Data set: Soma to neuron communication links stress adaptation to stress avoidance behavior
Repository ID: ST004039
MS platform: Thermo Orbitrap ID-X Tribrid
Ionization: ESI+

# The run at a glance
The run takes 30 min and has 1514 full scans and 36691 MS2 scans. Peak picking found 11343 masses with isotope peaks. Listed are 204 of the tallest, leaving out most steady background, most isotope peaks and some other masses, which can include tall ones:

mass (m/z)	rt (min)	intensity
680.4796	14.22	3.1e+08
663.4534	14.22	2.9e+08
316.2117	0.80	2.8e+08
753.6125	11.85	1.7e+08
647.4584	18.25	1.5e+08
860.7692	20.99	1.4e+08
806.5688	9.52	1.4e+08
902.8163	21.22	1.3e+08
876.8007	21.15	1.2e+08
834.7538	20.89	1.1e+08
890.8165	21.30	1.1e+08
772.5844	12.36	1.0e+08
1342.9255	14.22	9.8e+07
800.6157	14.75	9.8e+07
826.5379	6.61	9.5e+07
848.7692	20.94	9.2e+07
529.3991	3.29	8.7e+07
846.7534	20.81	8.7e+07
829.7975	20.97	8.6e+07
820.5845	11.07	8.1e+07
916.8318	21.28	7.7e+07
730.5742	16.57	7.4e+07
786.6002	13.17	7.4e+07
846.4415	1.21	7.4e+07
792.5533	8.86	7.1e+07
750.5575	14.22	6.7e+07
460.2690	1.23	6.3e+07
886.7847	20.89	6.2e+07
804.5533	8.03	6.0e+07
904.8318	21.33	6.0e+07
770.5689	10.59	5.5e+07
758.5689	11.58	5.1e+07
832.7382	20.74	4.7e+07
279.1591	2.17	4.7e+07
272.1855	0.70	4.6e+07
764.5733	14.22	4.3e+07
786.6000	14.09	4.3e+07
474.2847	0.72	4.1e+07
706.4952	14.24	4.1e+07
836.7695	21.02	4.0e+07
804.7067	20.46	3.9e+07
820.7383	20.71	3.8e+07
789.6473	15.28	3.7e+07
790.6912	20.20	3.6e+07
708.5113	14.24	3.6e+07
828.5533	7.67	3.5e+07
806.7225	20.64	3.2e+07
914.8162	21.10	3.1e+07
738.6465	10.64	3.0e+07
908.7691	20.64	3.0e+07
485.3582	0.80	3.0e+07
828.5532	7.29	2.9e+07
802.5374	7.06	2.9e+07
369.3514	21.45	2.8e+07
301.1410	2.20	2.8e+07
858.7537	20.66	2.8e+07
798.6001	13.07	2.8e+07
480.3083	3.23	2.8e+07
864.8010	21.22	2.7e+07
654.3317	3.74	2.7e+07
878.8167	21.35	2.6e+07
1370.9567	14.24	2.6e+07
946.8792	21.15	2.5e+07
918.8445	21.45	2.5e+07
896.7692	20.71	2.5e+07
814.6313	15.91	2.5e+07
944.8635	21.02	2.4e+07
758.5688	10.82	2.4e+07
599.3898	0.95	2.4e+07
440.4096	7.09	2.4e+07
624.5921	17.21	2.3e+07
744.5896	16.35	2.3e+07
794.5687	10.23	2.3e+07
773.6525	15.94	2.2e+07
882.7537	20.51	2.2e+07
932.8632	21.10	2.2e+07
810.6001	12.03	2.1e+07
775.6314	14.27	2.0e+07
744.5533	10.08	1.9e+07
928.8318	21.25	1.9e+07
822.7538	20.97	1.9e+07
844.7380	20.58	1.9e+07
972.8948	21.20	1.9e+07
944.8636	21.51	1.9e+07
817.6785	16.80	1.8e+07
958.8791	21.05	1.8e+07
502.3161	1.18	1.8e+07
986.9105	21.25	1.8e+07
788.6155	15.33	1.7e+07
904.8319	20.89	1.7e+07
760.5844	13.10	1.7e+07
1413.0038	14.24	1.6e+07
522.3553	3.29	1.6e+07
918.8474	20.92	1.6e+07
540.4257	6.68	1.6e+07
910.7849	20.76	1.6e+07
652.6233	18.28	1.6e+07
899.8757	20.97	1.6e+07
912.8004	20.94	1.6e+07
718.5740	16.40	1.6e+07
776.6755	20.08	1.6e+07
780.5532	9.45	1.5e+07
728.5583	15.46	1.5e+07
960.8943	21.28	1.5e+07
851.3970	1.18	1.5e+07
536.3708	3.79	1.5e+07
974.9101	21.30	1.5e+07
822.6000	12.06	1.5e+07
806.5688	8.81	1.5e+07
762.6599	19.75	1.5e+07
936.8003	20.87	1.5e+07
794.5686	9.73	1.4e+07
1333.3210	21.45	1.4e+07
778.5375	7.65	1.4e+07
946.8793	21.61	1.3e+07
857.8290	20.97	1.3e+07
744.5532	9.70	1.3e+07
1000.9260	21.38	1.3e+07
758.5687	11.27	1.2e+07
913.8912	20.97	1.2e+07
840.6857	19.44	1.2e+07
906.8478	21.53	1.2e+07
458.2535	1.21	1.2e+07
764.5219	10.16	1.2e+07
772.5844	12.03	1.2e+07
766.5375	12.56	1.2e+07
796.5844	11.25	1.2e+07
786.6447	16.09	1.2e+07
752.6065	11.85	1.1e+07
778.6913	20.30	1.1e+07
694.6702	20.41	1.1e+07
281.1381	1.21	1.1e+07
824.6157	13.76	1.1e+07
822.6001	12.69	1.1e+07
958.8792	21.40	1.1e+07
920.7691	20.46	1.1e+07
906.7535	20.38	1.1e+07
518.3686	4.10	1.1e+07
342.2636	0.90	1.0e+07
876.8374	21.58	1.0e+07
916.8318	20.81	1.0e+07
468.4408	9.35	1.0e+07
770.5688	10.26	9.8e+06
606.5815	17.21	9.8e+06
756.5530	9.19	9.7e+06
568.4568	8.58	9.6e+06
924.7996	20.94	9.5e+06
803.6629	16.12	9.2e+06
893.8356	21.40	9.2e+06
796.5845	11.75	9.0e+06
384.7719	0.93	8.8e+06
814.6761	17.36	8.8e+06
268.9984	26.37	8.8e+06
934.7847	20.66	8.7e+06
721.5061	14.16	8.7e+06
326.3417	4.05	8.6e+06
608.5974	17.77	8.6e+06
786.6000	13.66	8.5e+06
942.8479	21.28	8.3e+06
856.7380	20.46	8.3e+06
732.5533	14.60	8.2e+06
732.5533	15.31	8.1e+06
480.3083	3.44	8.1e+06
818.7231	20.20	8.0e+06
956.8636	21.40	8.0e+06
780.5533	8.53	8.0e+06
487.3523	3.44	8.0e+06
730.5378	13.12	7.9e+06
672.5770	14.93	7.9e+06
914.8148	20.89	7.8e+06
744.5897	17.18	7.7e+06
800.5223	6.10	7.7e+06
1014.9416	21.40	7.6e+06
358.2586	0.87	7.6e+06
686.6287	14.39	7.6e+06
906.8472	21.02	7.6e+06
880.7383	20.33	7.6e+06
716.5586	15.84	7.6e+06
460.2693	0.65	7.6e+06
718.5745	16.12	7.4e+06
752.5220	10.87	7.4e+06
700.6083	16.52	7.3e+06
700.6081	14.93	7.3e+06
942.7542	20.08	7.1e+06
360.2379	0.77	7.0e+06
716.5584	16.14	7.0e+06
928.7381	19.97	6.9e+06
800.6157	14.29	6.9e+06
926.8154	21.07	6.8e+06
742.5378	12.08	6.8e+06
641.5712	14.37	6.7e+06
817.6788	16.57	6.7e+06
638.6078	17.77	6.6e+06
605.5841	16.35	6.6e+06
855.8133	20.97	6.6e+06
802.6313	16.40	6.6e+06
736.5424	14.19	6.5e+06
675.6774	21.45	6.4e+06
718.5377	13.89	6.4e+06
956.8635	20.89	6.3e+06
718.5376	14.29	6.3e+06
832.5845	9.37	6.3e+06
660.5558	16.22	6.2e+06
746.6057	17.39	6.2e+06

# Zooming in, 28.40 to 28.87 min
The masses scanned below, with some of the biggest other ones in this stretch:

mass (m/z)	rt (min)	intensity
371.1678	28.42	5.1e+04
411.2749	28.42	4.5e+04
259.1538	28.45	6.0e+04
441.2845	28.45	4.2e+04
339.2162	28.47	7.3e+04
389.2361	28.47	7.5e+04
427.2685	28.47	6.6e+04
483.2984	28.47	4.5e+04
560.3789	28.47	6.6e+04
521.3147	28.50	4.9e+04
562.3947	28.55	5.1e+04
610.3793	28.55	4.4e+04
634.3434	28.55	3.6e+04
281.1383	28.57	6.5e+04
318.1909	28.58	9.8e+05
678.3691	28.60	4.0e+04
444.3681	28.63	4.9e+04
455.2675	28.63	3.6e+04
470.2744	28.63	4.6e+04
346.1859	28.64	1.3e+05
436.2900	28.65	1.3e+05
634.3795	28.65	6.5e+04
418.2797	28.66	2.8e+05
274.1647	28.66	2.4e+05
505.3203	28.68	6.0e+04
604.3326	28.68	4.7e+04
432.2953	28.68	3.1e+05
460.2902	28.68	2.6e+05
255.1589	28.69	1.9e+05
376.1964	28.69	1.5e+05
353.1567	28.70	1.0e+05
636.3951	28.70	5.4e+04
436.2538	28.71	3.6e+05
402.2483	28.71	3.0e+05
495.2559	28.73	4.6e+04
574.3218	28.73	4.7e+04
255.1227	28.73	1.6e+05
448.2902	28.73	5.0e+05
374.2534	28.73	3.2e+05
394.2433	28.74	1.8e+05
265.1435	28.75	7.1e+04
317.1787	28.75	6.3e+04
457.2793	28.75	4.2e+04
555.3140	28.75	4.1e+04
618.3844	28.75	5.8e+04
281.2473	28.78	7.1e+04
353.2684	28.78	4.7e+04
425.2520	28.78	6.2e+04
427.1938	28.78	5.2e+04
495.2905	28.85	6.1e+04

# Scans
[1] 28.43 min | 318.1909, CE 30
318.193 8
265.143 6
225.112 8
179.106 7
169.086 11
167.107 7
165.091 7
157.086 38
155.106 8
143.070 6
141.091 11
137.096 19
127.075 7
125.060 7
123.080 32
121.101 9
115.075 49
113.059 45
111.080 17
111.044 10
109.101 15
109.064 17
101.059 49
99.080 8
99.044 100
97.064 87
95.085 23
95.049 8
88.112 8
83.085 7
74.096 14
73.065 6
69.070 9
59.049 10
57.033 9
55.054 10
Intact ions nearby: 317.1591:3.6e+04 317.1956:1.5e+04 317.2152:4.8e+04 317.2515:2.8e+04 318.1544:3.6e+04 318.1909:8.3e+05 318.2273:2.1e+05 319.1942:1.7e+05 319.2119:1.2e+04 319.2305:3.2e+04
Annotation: Composition C15H28NO6+; not identified further. Confidence 0.94.
Peak assignments: 318.193 precursor; 265.143 C15H21O4+; 225.112 C12H17O4+; 169.086 C9H13O3+; 167.107 C10H15O2+; 165.091 C10H13O2+; 157.086 C8H13O3+; 155.106 C9H15O2+; 143.070 C7H11O3+; 141.091 C8H13O2+; 137.096 C9H13O+; 127.075 C7H11O2+; 125.060 C7H9O2+; 123.080 C8H11O+; 121.101 C9H13+; 115.075 C6H11O2+; 113.059 C6H9O2+; 111.080 C7H11O+; 111.044 C6H7O2+; 109.101 C8H13+; 109.064 C7H9O+; 101.059 C5H9O2+; 99.080 C6H11O+; 99.044 C5H7O2+; 97.064 C6H9O+; 95.085 C7H11+; 95.049 C6H7O+; 83.085 C6H11+; 73.065 C4H9O+; 69.070 C5H9+; 59.049 C3H7O+; 57.033 C3H5O+; 55.054 C4H7+

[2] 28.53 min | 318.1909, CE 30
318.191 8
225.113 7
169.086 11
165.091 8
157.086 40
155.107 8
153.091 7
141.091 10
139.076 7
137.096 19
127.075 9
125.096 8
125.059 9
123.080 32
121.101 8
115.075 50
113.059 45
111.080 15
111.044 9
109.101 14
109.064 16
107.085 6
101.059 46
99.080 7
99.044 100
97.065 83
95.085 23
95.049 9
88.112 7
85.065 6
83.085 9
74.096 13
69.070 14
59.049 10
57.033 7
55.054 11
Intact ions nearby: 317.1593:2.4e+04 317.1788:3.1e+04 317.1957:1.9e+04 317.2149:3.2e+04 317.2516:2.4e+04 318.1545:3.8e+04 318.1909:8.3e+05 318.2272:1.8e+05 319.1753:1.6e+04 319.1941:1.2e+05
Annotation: Composition C15H28NO6+; not identified further. Confidence 0.94.
Peak assignments: 318.191 precursor; 225.113 C12H17O4+; 169.086 C9H13O3+; 165.091 C10H13O2+; 157.086 C8H13O3+; 155.107 C9H15O2+; 153.091 C9H13O2+; 141.091 C8H13O2+; 139.076 C8H11O2+; 137.096 C9H13O+; 127.075 C7H11O2+; 125.096 C8H13O+; 125.059 C7H9O2+; 123.080 C8H11O+; 121.101 C9H13+; 115.075 C6H11O2+; 113.059 C6H9O2+; 111.080 C7H11O+; 111.044 C6H7O2+; 109.101 C8H13+; 109.064 C7H9O+; 107.085 C8H11+; 101.059 C5H9O2+; 99.080 C6H11O+; 99.044 C5H7O2+; 97.065 C6H9O+; 95.085 C7H11+; 95.049 C6H7O+; 85.065 C5H9O+; 83.085 C6H11+; 69.070 C5H9+; 59.049 C3H7O+; 57.033 C3H5O+; 55.054 C4H7+

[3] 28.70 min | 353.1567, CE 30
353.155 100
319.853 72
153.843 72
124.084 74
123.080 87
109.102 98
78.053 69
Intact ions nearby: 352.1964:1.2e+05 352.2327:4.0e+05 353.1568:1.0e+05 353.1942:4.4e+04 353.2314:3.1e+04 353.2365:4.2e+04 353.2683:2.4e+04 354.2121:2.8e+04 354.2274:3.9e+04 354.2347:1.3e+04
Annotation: Ion formula probably C16H26NaO7+. This ion alone may not settle the call. The spectrum may be mixed.

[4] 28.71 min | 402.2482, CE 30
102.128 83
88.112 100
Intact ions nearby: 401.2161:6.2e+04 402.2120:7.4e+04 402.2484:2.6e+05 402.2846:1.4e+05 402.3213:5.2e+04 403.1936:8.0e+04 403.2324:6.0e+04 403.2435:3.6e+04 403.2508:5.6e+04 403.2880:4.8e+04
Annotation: Ion formula probably C20H36NO7+. This ion alone may not settle the call. Confidence 0.89. The spectrum may be mixed.
Peak assignments: 102.128 C6H16N+; 88.112 C5H14N+

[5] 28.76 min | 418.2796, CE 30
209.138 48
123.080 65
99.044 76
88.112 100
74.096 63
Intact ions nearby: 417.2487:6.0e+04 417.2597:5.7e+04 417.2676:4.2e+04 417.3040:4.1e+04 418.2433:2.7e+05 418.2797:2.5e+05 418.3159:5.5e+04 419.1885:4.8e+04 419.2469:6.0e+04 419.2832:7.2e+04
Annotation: Ion formula probably C21H40NO7+. Confidence 0.64. The spectrum may be mixed.
Peak assignments: 209.138 C9H21O5+; 123.080 C8H11O+; 99.044 C5H7O2+; 88.112 C5H14N+; 74.096 C4H12N+

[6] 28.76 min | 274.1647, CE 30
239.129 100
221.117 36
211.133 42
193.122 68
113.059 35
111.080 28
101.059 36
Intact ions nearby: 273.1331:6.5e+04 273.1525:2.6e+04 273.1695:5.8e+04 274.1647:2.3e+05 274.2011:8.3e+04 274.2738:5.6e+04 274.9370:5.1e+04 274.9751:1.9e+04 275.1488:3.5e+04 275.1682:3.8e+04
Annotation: Likely formula C13H20O5 ([M+NH4]+, ion C13H24NO5+). Confidence 0.95.
Candidates for C13H20O5 [M+NH4]+, with the chance of each: CC1CC(C)(C2OC(=O)C(C)C(O)C2C)OC1=O: 0.19; CC(=O)C1(C)CC2(O)CC(C)(C(C)=O)OC2(C)O1: 0.08; something else: 0.73
Peak assignments: 221.117 C13H17O3+; 211.133 C12H19O3+; 193.122 C12H17O2+; 113.059 C6H9O2+; 111.080 C7H11O+; 101.059 C5H9O2+

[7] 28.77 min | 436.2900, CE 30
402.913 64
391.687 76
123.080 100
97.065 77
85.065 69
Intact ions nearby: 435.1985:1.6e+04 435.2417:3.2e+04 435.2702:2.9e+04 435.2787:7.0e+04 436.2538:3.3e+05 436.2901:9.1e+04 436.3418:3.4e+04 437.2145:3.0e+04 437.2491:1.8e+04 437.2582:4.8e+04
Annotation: Ion formula probably C21H42NO8+. This ion alone may not settle the call. Confidence 0.59. The spectrum may be mixed.
Peak assignments: 123.080 C8H11O+; 97.065 C6H9O+; 85.065 C5H9O+

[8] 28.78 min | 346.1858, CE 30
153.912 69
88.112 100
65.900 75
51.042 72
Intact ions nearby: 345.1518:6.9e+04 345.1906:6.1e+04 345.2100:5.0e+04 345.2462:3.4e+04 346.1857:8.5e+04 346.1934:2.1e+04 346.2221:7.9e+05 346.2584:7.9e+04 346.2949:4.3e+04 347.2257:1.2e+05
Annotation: Ion formula probably C16H28NO7+. This scan alone may not settle the call. Much of the strong signal is not assigned to this ion. The spectrum may be mixed.

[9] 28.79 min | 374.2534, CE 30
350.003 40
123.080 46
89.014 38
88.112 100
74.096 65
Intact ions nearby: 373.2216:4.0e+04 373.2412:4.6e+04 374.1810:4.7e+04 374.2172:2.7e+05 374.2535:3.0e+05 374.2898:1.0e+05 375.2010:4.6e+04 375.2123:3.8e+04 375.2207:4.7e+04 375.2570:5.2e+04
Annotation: Ion formula probably C19H36NO6+. This scan alone may not settle the call. Confidence 0.88. The spectrum may be mixed.
Peak assignments: 123.080 C8H11O+; 88.112 C5H14N+; 74.096 C4H12N+

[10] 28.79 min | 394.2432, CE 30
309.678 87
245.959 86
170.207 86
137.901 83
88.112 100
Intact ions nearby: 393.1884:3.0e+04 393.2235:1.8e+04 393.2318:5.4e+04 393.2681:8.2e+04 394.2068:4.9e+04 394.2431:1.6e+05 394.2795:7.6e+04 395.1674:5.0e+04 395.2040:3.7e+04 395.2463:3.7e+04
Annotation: Ion formula probably C18H36NO8+. This ion alone may not settle the call. Much of the strong signal is not assigned to this ion.

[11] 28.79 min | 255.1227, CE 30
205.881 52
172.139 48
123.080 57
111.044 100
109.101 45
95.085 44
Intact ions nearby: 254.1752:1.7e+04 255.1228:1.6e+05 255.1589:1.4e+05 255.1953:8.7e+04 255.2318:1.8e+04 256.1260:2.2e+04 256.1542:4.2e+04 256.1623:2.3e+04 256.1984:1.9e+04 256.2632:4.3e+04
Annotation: Ion formula probably C13H19O5+. Confidence 0.65. The spectrum may be mixed.
Candidates for C13H18O5 [M+H]+, with the chance of each: C=CCOCC(CC(=C)C(=O)OC)OC(=O)C=C: 0.10; something else: 0.90
Peak assignments: 123.080 C8H11O+; 111.044 C6H7O2+; 109.101 C8H13+; 95.085 C7H11+

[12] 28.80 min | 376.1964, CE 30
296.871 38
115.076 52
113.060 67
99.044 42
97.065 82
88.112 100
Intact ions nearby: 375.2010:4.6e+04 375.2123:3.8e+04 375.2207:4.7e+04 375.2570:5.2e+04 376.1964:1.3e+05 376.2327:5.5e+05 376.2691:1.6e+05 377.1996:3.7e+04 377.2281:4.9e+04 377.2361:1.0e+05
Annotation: Ion formula probably C17H30NO8+. Confidence 0.85. The spectrum may be mixed.
Peak assignments: 115.076 C6H11O2+; 113.060 C6H9O2+; 99.044 C5H7O2+; 97.065 C6H9O+

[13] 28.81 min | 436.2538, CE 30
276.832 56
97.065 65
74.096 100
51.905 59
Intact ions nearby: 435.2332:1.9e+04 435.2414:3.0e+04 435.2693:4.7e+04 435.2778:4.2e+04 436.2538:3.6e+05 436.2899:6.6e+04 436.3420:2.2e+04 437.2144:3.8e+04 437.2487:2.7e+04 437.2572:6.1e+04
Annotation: Ion formula probably C20H38NO9+. This ion alone may not settle the call. Confidence 0.59.
Peak assignments: 97.065 C6H9O+; 74.096 C4H12N+

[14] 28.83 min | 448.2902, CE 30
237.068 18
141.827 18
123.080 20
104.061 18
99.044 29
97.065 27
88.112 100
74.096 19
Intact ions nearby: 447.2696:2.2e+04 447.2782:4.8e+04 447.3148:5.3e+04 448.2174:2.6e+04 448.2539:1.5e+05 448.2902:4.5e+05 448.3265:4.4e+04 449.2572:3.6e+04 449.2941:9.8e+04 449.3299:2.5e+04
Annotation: Ion formula probably C22H42NO8+. Confidence 0.51.
Peak assignments: 123.080 C8H11O+; 104.061 C8H8+•; 99.044 C5H7O2+; 97.065 C6H9O+; 88.112 C5H14N+; 74.096 C4H12N+

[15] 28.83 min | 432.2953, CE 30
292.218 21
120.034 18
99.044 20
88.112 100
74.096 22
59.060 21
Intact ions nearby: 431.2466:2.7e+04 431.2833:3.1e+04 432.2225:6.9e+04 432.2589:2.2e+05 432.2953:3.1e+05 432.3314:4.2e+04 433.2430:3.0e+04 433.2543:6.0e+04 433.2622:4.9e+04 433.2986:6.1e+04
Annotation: Ion formula probably C22H42NO7+. This scan alone may not settle the call. Confidence 0.71. The spectrum may be mixed.
Peak assignments: 99.044 C5H7O2+; 88.112 C5H14N+; 74.096 C4H12N+

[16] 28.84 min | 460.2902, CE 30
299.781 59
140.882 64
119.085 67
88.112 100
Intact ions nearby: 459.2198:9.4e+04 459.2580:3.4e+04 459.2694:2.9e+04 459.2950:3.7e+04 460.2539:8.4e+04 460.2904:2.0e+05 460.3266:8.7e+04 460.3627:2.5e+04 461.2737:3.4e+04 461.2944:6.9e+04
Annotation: Ion formula probably C23H42NO8+. This scan alone may not settle the call. Confidence 0.83. The spectrum may be mixed.
Peak assignments: 119.085 C9H11+; 88.112 C5H14N+

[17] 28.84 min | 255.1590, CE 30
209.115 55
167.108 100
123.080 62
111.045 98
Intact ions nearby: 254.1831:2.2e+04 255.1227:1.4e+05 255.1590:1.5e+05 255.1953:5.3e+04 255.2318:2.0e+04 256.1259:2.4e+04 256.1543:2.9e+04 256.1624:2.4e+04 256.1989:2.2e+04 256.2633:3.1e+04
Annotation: Composition C14H23O4+; not identified further. This scan alone may not settle the call. Confidence 0.91. The spectrum may be mixed.
Peak assignments: 123.080 C8H11O+; 111.045 C6H7O2+

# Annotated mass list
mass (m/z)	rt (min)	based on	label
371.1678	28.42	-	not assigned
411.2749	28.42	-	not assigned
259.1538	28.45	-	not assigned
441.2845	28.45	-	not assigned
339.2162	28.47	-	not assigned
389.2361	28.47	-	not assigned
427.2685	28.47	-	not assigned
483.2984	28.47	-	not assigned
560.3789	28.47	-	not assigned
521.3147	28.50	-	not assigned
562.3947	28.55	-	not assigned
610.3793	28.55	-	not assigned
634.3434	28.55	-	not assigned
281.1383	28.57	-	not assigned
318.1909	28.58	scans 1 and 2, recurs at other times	C15H28NO6+ (perhaps background, or a peak's tail)
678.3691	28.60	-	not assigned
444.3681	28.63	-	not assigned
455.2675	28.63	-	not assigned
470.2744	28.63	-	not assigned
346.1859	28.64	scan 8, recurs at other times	tentatively C16H28NO7+ (the spectrum may be mixed) (perhaps background, or a peak's tail)
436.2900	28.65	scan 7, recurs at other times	tentatively C21H42NO8+ (the spectrum may be mixed) (perhaps background, or a peak's tail)
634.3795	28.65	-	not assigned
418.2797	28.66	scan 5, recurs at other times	tentatively C21H40NO7+ (the spectrum may be mixed) (perhaps background, or a peak's tail)
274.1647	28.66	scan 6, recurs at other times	probably C13H20O5 [M+NH4]+ (perhaps background, or a peak's tail)
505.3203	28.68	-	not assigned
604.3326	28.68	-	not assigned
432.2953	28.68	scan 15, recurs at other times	tentatively C22H42NO7+ (the spectrum may be mixed) (perhaps background, or a peak's tail)
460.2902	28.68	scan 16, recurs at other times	tentatively C23H42NO8+ (the spectrum may be mixed) (perhaps background, or a peak's tail)
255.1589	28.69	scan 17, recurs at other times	probably C14H23O4+ (the spectrum may be mixed) (perhaps background, or a peak's tail)
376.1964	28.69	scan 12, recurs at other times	tentatively C17H30NO8+ (the spectrum may be mixed) (perhaps background, or a peak's tail)
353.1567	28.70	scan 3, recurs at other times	tentatively C16H26NaO7+ (the spectrum may be mixed) (perhaps background, or a peak's tail)
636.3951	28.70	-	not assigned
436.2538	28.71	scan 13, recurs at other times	tentatively C20H38NO9+ (perhaps background, or a peak's tail)
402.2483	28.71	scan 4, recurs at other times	tentatively C20H36NO7+ (the spectrum may be mixed) (perhaps background, or a peak's tail)
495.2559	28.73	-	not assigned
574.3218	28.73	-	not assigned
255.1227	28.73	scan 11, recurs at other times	tentatively C13H19O5+ (the spectrum may be mixed) (perhaps background, or a peak's tail)
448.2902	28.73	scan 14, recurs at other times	tentatively C22H42NO8+ (perhaps background, or a peak's tail)
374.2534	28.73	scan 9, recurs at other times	tentatively C19H36NO6+ (the spectrum may be mixed) (perhaps background, or a peak's tail)
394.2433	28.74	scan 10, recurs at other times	tentatively C18H36NO8+ (the spectrum may be mixed) (perhaps background, or a peak's tail)
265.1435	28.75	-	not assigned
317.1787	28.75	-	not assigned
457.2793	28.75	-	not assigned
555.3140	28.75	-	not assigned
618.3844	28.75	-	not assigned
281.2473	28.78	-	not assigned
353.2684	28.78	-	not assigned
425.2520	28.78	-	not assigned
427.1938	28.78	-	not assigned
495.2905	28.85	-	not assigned